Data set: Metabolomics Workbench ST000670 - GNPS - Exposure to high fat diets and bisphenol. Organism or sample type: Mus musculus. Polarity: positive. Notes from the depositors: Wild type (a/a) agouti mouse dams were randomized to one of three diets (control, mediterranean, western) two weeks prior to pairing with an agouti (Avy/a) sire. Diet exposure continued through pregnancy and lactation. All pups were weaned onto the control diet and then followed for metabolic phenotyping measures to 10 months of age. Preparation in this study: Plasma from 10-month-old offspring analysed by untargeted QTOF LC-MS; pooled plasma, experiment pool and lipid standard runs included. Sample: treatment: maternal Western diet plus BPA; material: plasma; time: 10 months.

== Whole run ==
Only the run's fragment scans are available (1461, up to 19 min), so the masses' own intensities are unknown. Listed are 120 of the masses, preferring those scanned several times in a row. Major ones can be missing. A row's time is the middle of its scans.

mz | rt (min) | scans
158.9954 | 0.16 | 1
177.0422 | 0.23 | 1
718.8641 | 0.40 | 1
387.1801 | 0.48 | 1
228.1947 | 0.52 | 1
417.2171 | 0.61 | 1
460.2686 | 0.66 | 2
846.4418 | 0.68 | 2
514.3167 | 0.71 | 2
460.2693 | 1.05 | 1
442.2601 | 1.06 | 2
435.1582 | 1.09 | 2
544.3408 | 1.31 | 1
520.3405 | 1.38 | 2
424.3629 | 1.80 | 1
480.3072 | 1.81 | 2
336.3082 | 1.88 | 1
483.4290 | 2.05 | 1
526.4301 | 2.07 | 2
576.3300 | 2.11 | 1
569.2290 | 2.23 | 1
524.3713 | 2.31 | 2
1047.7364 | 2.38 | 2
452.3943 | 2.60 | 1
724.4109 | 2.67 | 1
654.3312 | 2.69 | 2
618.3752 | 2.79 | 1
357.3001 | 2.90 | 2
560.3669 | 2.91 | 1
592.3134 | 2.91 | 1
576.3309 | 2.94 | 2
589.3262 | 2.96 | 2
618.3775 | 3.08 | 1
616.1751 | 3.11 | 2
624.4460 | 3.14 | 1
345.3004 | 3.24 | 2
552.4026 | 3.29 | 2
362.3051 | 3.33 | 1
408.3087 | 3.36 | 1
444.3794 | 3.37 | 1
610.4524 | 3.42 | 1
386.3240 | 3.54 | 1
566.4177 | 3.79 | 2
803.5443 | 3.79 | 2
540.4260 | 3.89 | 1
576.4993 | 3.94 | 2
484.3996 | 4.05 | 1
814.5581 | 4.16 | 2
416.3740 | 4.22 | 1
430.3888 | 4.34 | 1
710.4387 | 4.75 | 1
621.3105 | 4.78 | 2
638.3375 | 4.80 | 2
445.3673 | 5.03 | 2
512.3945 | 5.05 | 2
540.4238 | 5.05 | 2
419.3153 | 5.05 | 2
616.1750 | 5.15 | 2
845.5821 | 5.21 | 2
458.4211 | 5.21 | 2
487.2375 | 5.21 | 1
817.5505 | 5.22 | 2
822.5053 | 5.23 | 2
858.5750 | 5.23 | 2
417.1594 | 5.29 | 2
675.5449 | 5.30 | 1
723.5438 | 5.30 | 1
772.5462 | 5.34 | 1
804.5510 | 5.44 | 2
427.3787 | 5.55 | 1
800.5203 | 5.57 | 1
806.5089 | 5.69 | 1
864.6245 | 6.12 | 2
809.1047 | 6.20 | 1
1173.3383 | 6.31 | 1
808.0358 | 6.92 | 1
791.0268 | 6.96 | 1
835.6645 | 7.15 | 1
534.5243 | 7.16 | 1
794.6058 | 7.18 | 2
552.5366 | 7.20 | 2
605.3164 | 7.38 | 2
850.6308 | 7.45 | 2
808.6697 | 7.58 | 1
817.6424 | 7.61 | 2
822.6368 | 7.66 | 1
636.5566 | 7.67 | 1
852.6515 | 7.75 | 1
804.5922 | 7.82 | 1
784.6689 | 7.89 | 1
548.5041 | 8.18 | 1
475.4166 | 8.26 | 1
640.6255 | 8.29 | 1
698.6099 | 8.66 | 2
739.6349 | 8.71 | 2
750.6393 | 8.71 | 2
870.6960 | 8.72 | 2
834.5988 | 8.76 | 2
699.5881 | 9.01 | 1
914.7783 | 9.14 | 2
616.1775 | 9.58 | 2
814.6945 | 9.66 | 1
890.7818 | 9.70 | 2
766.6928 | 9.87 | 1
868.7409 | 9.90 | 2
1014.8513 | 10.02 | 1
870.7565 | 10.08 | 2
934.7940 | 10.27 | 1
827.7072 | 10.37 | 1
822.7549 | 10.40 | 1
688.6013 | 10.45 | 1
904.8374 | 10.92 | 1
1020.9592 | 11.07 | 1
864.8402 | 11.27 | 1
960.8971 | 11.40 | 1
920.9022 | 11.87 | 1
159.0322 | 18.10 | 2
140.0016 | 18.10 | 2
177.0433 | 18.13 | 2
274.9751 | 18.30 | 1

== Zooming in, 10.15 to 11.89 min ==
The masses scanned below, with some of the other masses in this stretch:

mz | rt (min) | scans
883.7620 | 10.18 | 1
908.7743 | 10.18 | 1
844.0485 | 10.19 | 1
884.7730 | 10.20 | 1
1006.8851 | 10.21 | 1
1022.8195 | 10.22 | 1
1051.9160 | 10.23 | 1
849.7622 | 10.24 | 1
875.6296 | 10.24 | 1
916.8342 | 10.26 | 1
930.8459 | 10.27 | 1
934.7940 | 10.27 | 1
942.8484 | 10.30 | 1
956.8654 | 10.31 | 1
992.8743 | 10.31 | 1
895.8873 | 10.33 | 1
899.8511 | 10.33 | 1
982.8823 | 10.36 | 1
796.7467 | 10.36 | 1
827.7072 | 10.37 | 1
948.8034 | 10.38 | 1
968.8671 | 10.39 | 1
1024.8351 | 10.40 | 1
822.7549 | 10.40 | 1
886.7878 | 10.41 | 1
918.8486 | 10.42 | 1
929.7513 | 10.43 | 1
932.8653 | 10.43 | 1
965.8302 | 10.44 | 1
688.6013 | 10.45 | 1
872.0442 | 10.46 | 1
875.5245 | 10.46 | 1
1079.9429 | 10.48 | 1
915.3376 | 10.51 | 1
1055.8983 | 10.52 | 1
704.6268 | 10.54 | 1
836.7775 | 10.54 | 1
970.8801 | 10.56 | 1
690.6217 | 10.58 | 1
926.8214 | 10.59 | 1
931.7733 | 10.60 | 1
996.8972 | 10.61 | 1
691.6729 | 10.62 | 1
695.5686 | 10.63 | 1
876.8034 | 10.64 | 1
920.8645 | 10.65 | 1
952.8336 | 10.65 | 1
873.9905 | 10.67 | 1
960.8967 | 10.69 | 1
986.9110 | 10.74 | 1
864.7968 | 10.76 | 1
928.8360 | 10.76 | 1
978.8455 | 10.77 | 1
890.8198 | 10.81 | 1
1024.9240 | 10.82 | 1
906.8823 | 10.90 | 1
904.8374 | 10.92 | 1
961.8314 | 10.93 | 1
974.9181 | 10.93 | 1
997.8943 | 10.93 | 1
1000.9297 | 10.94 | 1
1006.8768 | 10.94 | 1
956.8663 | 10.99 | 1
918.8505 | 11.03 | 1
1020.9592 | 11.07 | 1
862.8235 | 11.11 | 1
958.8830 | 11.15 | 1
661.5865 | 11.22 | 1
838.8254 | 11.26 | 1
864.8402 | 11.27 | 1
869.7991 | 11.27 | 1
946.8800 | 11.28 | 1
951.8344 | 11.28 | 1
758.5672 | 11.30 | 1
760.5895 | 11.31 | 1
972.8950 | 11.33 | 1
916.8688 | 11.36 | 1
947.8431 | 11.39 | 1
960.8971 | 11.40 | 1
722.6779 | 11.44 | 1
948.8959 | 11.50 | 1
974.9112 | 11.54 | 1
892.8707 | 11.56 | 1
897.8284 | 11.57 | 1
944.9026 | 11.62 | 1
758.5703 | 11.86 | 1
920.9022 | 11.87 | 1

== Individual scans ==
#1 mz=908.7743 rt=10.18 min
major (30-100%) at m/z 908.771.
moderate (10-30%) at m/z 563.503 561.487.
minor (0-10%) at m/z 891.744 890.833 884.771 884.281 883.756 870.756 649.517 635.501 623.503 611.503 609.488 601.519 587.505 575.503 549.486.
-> [M+NH4]+ of TG 55:7, C58H98O6 (rule-based lipid annotation).
Annotated peaks:
  549.486 C35H65O4+
  561.487 C36H65O4+
  563.503 C36H67O4+
  575.503 C37H67O4+
  587.505 C38H67O4+
  601.519 C39H69O4+
  609.488 C40H65O4+
  611.503 C40H67O4+
  623.503 C41H67O4+
  635.501 C42H67O4+
  649.517 C43H69O4+
  870.756 C55H100NO6+ (C3H2 lost)
  891.744 C58H99O6+ (NH3 lost)
  908.771 C58H102NO6+ precursor

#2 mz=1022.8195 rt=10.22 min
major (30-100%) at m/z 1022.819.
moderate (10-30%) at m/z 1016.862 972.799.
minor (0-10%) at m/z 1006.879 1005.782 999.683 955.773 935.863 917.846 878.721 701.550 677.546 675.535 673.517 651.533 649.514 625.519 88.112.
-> Tentative composition C67H108NO6+. Estimated probability 0.76. Class: Glycerolipids.
Annotated peaks:
  625.519 C41H69O4+
  651.533 C43H71O4+
  673.517 C45H69O4+
  675.535 C45H71O4+
  701.550 C47H73O4+
  878.721 C56H96NO6+
  955.773 C63H103O6+ (C4H5N lost)
  972.799 C63H106NO6+ (C4H2 lost)
  1022.819 C67H108NO6+ precursor

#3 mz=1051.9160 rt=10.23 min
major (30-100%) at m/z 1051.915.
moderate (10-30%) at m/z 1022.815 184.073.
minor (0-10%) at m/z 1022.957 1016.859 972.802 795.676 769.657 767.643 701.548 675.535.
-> Tentative composition C63H124N2O7P+. Estimated probability 0.64.
Annotated peaks:
  184.073 C5H15NO4P+
  675.535 C38H76O7P+
  701.548 C40H78O7P+
  767.643 C45H88N2O5P+
  769.657 C45H90N2O5P+
  795.676 C47H92N2O5P+
  1051.915 C63H124N2O7P+ precursor

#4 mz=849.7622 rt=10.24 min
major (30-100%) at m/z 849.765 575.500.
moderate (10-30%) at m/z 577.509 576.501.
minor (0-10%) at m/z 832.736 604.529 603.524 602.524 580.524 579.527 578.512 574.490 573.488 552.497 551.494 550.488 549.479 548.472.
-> Tentative composition C52H101N2O6+. This ion alone may not settle the call. Estimated probability 0.67.
Annotated peaks:
  549.479 C34H63NO4+•
  552.497 C34H66NO4+
  577.509 C36H67NO4+•
  578.512 C36H68NO4+
  604.529 C38H70NO4+
  832.736 C52H98NO6+ (NH3 lost)
  849.765 C52H101N2O6+ precursor

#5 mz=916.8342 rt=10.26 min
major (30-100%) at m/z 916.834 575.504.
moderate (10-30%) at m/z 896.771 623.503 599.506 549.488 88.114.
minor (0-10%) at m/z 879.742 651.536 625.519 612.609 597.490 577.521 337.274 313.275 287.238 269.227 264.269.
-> Likely formula C58H106O6 ([M+NH4]+, ion C58H110NO6+).

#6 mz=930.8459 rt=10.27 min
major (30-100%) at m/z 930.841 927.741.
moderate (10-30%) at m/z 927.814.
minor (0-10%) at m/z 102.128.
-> Tentative composition C59H112NO6+. This scan alone may not settle the call. Some main peaks are unassigned, so the spectrum may be mixed.

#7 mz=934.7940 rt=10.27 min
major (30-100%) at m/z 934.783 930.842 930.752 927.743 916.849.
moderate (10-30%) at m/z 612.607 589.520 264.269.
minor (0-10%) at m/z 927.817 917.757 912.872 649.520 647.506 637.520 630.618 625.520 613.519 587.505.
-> Tentative composition C60H104NO6+. This scan alone may not settle the call. Some main peaks are unassigned, so the spectrum may be mixed.

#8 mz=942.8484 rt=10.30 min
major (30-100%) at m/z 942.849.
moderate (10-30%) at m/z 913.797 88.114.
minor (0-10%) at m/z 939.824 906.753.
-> Tentative composition C60H112NO6+. This scan alone may not settle the call.

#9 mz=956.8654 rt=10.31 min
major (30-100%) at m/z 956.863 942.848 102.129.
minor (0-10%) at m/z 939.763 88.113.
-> Tentative composition C61H114NO6+. This scan alone may not settle the call. Estimated probability 0.84.
Annotated peaks:
  942.848 C60H112NO6+ (CH2 lost)
  956.863 C61H114NO6+ precursor

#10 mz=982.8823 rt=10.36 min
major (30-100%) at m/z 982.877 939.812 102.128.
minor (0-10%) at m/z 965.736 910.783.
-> Tentative composition C63H116NO6+.

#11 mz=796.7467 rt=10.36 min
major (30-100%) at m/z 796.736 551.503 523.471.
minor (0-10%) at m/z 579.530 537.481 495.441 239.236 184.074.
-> Tentative composition C49H98NO6+.
Annotated peaks:
  495.441 C31H59O4+
  523.471 C33H63O4+
  551.503 C35H67O4+
  796.736 C49H98NO6+ precursor

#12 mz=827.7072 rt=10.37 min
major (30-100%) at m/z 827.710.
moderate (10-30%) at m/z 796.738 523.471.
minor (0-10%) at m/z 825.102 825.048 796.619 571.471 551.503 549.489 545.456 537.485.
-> Tentative composition C51H96NaO6+.
Annotated peaks:
  571.471 C35H64NaO4+
  827.710 C51H96NaO6+ precursor

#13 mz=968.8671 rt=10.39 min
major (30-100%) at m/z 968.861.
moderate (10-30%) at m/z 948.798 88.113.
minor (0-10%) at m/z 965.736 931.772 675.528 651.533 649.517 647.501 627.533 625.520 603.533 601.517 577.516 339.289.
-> Tentative composition C62H114NO6+. Estimated probability 0.81.
Annotated peaks:
  339.289 C21H39O3+
  601.517 C39H69O4+
  603.533 C39H71O4+
  625.520 C41H69O4+
  627.533 C41H71O4+
  968.861 C62H114NO6+ precursor

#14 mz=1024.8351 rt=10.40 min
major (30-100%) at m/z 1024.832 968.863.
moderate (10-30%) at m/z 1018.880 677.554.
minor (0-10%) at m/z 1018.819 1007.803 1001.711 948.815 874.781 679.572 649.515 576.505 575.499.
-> Tentative composition C67H110NO6+. Some main peaks are unassigned, so the spectrum may be mixed.

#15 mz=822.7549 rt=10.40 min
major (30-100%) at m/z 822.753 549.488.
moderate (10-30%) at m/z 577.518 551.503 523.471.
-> triacylglycerol; TG 48:1; C51H96O6; [M+NH4]+. Sum composition; the individual chains are not resolved.
Annotated peaks:
  523.471 C33H63O4+
  549.488 C35H65O4+
  551.503 C35H67O4+
  577.518 C37H69O4+
  822.753 C51H100NO6+ precursor

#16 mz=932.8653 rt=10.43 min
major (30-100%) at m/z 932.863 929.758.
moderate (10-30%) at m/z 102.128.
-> Tentative composition C59H114NO6+. This scan alone may not settle the call. Some main peaks are unassigned, so the spectrum may be mixed.

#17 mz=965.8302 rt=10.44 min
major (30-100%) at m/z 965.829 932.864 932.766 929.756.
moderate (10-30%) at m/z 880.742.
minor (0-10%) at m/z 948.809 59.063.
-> Tentative composition C61H109N2O6+. This ion alone may not settle the call. Some main peaks are unassigned, so the spectrum may be mixed.

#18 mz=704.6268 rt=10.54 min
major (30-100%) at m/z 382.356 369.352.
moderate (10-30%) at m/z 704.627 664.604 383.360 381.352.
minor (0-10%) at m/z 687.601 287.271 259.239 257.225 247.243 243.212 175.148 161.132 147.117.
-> Tentative composition C48H80NO2+. The selected precursor is its M+2 isotope peak. Estimated probability 0.54.

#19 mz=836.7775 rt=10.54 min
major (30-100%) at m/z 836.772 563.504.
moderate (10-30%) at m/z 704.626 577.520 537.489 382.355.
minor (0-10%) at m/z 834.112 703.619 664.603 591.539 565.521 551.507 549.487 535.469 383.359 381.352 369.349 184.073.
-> Likely formula C52H98O6 ([M+NH4]+, ion C52H102NO6+). Estimated probability 0.90. Class: Glycerolipids.
Annotated peaks:
  381.352 C28H45+
  535.469 C34H63O4+
  537.489 C34H65O4+
  549.487 C35H65O4+
  551.507 C35H67O4+
  563.504 C36H67O4+
  565.521 C36H69O4+
  577.520 C37H69O4+
  591.539 C38H71O4+
  836.772 C52H102NO6+ precursor

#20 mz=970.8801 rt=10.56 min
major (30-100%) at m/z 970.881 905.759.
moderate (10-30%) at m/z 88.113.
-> Tentative composition C62H116NO6+. Some main peaks are unassigned, so the spectrum may be mixed.

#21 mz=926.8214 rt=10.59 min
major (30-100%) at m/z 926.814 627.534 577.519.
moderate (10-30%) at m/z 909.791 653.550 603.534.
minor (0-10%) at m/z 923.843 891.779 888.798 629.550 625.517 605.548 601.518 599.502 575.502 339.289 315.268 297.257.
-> Lipid: TG 56:5 (C59H104O6, [M+NH4]+).
Annotated peaks:
  297.257 C22H33+
  315.268 C22H35O+
  339.289 C21H39O3+
  575.502 C37H67O4+
  577.519 C37H69O4+
  599.502 C39H67O4+
  601.518 C39H69O4+
  603.534 C39H71O4+
  605.548 C39H73O4+
  625.517 C41H69O4+
  627.534 C41H71O4+
  629.550 C41H73O4+
  653.550 C43H73O4+
  888.798 C56H106NO6+ (C3H2 lost)
  891.779 C59H103O5+ (H2O + NH3 lost)
  909.791 C59H105O6+ (NH3 lost)
  926.814 C59H108NO6+ precursor

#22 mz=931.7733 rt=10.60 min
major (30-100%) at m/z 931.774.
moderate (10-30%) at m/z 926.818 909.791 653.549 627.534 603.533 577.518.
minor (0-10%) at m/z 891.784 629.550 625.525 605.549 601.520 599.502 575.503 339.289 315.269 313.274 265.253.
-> Comes out with scan 21, and together they fit one molecule, C59H104O6, as [M+NH4]+ there and [M+Na]+ here. So this ion is probably C59H104NaO6+.
Annotated peaks:
  315.269 C22H35O+
  931.774 C59H104NaO6+ precursor

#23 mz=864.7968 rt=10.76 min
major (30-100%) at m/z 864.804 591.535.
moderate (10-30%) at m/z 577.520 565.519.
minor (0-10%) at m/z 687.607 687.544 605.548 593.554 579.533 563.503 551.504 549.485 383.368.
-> Likely formula C54H102O6 ([M+NH4]+, ion C54H106NO6+). Estimated probability 1.00. Class: Glycerolipids.
Annotated peaks:
  551.504 C35H67O4+
  563.503 C36H67O4+
  565.519 C36H69O4+
  577.520 C37H69O4+
  579.533 C37H71O4+
  591.535 C38H71O4+
  605.548 C39H73O4+
  864.804 C54H106NO6+ precursor

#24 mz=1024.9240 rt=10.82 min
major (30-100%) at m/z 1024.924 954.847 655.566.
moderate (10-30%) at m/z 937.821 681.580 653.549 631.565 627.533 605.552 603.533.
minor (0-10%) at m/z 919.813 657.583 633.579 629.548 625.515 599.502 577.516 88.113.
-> Tentative composition C66H122NO6+. Estimated probability 0.76.
Annotated peaks:
  577.516 C37H69O4+
  599.502 C39H67O4+
  603.533 C39H71O4+
  605.552 C39H73O4+
  627.533 C41H71O4+
  629.548 C41H73O4+
  631.565 C41H75O4+
  633.579 C41H77O4+
  653.549 C43H73O4+
  655.566 C43H75O4+
  657.583 C43H77O4+
  681.580 C45H77O4+
  937.821 C61H109O6+ (C5H13N lost)
  954.847 C61H112NO6+ (C5H10 lost)
  1024.924 C66H122NO6+ precursor

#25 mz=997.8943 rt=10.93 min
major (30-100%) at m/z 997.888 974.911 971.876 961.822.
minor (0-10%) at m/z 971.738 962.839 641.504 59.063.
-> Tentative composition C63H117N2O6+. This ion alone may not settle the call. Some main peaks are unassigned, so the spectrum may be mixed.

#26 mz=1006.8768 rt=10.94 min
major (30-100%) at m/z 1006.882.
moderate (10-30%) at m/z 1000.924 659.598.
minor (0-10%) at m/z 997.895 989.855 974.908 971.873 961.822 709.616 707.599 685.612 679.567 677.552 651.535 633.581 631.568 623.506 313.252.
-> triacylglycerol; TG 62:7; C65H112O6; [M+NH4]+.
Annotated peaks:
  313.252 C22H33O+
  631.568 C41H75O4+
  651.535 C43H71O4+
  659.598 C43H79O4+
  677.552 C45H73O4+
  679.567 C45H75O4+
  685.612 C45H81O4+
  707.599 C47H79O4+
  709.616 C47H81O4+
  961.822 C63H109O6+ (C2H7N lost)
  989.855 C65H113O6+ (NH3 lost)
  1006.882 C65H116NO6+ precursor

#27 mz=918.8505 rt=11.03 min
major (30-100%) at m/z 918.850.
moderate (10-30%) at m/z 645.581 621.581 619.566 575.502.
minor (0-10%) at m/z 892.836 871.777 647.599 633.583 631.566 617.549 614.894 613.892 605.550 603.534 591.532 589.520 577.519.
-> Ion formula C58H112NO6+; adduct and structure open. Estimated probability 0.99. Class: Glycerolipids.
Annotated peaks:
  575.502 C37H67O4+
  577.519 C37H69O4+
  589.520 C38H69O4+
  591.532 C38H71O4+
  603.534 C39H71O4+
  605.550 C39H73O4+
  617.549 C40H73O4+
  619.566 C40H75O4+
  621.581 C40H77O4+
  631.566 C41H75O4+
  633.583 C41H77O4+
  645.581 C42H77O4+
  647.599 C42H79O4+
  892.836 C56H110NO6+ (C2H2 lost)
  918.850 C58H112NO6+ precursor

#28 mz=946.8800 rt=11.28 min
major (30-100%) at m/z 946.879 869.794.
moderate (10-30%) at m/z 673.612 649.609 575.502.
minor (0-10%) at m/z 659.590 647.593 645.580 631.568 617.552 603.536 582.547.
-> Lipid: TG 57:2 (C60H112O6, [M+NH4]+).
Annotated peaks:
  575.502 C37H67O4+
  603.536 C39H71O4+
  617.552 C40H73O4+
  645.580 C42H77O4+
  673.612 C44H81O4+
  869.794 C57H105O5+
  946.879 C60H116NO6+ precursor

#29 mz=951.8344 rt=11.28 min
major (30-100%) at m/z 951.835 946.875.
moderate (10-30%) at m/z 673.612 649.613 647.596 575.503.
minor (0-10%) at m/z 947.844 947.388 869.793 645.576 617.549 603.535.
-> Appears at about the same time as scan 28, and the two masses fit one molecule, C60H112O6, as [M+NH4]+ there and [M+Na]+ here. The ion is then C60H112NaO6+.

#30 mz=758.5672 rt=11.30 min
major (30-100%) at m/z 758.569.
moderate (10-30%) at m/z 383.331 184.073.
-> Probably PC 34:2, C42H80NO8P, as [M+H]+. This scan alone may not settle the call. Estimated probability 0.84.
Annotated peaks:
  184.073 C5H15NO4P+
  383.331 C27H43O+
  758.569 C42H81NO8P+ precursor

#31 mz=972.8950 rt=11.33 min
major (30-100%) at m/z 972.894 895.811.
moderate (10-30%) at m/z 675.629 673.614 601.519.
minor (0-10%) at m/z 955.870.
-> Likely formula C62H114O6 ([M+NH4]+, ion C62H118NO6+). Estimated probability 0.98. Class: Glycerolipids.
Annotated peaks:
  601.519 C39H69O4+
  673.614 C44H81O4+
  675.629 C44H83O4+
  895.811 C59H107O5+
  972.894 C62H118NO6+ precursor

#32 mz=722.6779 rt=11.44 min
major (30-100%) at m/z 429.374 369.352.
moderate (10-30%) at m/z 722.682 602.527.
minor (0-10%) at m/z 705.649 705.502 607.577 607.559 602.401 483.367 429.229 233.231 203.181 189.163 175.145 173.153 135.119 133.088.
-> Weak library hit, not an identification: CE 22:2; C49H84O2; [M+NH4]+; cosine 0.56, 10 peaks. Candidate ion formulas, none certain: C49H88NO2+ 0.27.

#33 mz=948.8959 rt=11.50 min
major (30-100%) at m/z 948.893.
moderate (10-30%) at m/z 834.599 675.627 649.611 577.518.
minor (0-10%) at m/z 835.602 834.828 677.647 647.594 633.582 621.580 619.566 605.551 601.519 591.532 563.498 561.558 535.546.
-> Ion formula C60H118NO6+; adduct and structure open. Estimated probability 0.98. Class: Glycerolipids.
Annotated peaks:
  535.546 C36H71O2+
  561.558 C38H73O2+
  577.518 C37H69O4+
  591.532 C38H71O4+
  605.551 C39H73O4+
  619.566 C40H75O4+
  621.580 C40H77O4+
  633.582 C41H77O4+
  647.594 C42H79O4+
  649.611 C42H81O4+
  675.627 C44H83O4+
  677.647 C44H85O4+
  834.828 C54H108NO4+
  948.893 C60H118NO6+ precursor

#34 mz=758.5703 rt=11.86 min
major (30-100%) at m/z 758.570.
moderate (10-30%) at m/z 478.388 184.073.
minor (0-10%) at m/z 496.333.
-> Likely formula C42H80NO8P ([M+H]+, ion C42H81NO8P+). Estimated probability 0.92. Class: Glycerophospholipids.
Annotated peaks:
  184.073 C5H15NO4P+
  478.388 C29H52NO4+
  758.570 C42H81NO8P+ precursor

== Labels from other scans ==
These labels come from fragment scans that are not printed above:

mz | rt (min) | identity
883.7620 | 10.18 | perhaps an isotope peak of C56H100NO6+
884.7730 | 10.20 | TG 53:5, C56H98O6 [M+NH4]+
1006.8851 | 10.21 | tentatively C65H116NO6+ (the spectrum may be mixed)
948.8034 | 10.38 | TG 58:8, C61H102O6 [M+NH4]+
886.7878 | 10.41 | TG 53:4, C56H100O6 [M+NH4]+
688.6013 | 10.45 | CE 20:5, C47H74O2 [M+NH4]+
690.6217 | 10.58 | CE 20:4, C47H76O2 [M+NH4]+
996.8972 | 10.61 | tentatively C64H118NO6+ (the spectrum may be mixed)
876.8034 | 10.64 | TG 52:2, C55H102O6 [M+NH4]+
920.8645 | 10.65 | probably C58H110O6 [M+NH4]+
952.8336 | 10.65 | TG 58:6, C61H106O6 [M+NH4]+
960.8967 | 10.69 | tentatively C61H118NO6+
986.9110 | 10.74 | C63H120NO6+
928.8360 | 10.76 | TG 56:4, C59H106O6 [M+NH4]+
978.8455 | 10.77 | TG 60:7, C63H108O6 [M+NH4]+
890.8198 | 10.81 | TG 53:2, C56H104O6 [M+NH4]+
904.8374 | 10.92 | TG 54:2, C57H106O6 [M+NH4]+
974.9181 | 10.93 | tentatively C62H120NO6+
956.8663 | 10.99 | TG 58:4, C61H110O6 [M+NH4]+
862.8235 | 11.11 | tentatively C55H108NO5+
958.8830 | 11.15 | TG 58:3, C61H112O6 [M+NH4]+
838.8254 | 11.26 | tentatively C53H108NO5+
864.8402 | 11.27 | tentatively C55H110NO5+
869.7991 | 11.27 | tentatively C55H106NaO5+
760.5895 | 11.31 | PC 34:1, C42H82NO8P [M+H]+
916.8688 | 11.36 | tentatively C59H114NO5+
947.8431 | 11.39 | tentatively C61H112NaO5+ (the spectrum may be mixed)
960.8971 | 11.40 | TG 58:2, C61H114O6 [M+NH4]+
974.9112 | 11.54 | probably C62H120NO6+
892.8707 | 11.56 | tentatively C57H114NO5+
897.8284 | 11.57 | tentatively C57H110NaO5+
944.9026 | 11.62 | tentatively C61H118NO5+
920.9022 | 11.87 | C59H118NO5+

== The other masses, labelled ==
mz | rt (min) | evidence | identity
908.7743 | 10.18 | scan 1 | TG 55:7, C58H98O6 [M+NH4]+
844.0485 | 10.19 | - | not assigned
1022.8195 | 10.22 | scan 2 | tentatively C67H108NO6+
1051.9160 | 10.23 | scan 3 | tentatively C63H124N2O7P+
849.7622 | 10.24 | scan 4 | tentatively C52H101N2O6+
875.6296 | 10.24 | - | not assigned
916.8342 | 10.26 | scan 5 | probably C58H106O6 [M+NH4]+
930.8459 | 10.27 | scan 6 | tentatively C59H112NO6+ (the spectrum may be mixed)
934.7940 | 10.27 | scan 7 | tentatively C60H104NO6+ (the spectrum may be mixed)
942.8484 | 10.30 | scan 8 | tentatively C60H112NO6+
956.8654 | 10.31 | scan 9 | tentatively C61H114NO6+
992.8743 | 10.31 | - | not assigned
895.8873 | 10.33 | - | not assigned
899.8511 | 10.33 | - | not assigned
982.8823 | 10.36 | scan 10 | tentatively C63H116NO6+
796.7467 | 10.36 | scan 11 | tentatively C49H98NO6+
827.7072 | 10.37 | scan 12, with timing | probably [M+Na]+ of the molecule that gives 822.7549 (TG 48:1)
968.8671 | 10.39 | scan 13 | tentatively C62H114NO6+
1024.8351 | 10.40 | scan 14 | tentatively C67H110NO6+ (the spectrum may be mixed)
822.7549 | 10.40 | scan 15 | TG 48:1, C51H96O6 [M+NH4]+
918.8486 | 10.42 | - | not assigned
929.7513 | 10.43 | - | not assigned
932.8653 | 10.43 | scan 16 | tentatively C59H114NO6+ (the spectrum may be mixed)
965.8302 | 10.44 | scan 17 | tentatively C61H109N2O6+ (the spectrum may be mixed)
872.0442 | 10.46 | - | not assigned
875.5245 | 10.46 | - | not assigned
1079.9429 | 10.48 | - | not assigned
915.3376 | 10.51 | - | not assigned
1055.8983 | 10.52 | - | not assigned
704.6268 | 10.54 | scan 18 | perhaps an isotope peak of C48H80NO2+
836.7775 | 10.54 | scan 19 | probably C52H98O6 [M+NH4]+
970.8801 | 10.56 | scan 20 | tentatively C62H116NO6+ (the spectrum may be mixed)
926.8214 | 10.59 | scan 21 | TG 56:5, C59H104O6 [M+NH4]+
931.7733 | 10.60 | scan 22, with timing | probably [M+Na]+ of the molecule that gives 926.8214 (TG 56:5)
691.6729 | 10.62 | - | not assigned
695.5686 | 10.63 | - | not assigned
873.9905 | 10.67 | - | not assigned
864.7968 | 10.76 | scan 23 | probably C54H102O6 [M+NH4]+
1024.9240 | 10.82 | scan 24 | tentatively C66H122NO6+
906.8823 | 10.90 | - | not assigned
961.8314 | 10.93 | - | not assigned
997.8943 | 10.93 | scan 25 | tentatively C63H117N2O6+ (the spectrum may be mixed)
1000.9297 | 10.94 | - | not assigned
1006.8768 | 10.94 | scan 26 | TG 62:7, C65H112O6 [M+NH4]+
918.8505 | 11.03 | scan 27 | C58H112NO6+
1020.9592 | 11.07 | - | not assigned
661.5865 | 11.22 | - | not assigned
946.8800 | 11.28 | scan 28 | TG 57:2, C60H112O6 [M+NH4]+
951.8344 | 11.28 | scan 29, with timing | probably [M+Na]+ of the molecule that gives 946.8800 (TG 57:2)
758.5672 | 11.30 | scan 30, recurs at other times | likely PC 34:2, C42H80NO8P [M+H]+ (perhaps background, or a peak's tail)
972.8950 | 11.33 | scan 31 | probably C62H114O6 [M+NH4]+
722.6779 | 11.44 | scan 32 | not assigned
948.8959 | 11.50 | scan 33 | C60H118NO6+
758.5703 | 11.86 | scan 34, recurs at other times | probably C42H80NO8P [M+H]+ (perhaps background, or a peak's tail)

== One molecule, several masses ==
- At 10.40 min, 2 masses probably come from one molecule, TG 48:1 (C51H96O6): 822.7549 [M+NH4]+ and 827.7072 [M+Na]+.
- At 10.59 min, 2 masses probably come from one molecule, TG 56:5 (C59H104O6): 926.8214 [M+NH4]+ and 931.7733 [M+Na]+.
- At 11.28 min, 2 masses probably come from one molecule, TG 57:2 (C60H112O6): 946.8800 [M+NH4]+ and 951.8344 [M+Na]+.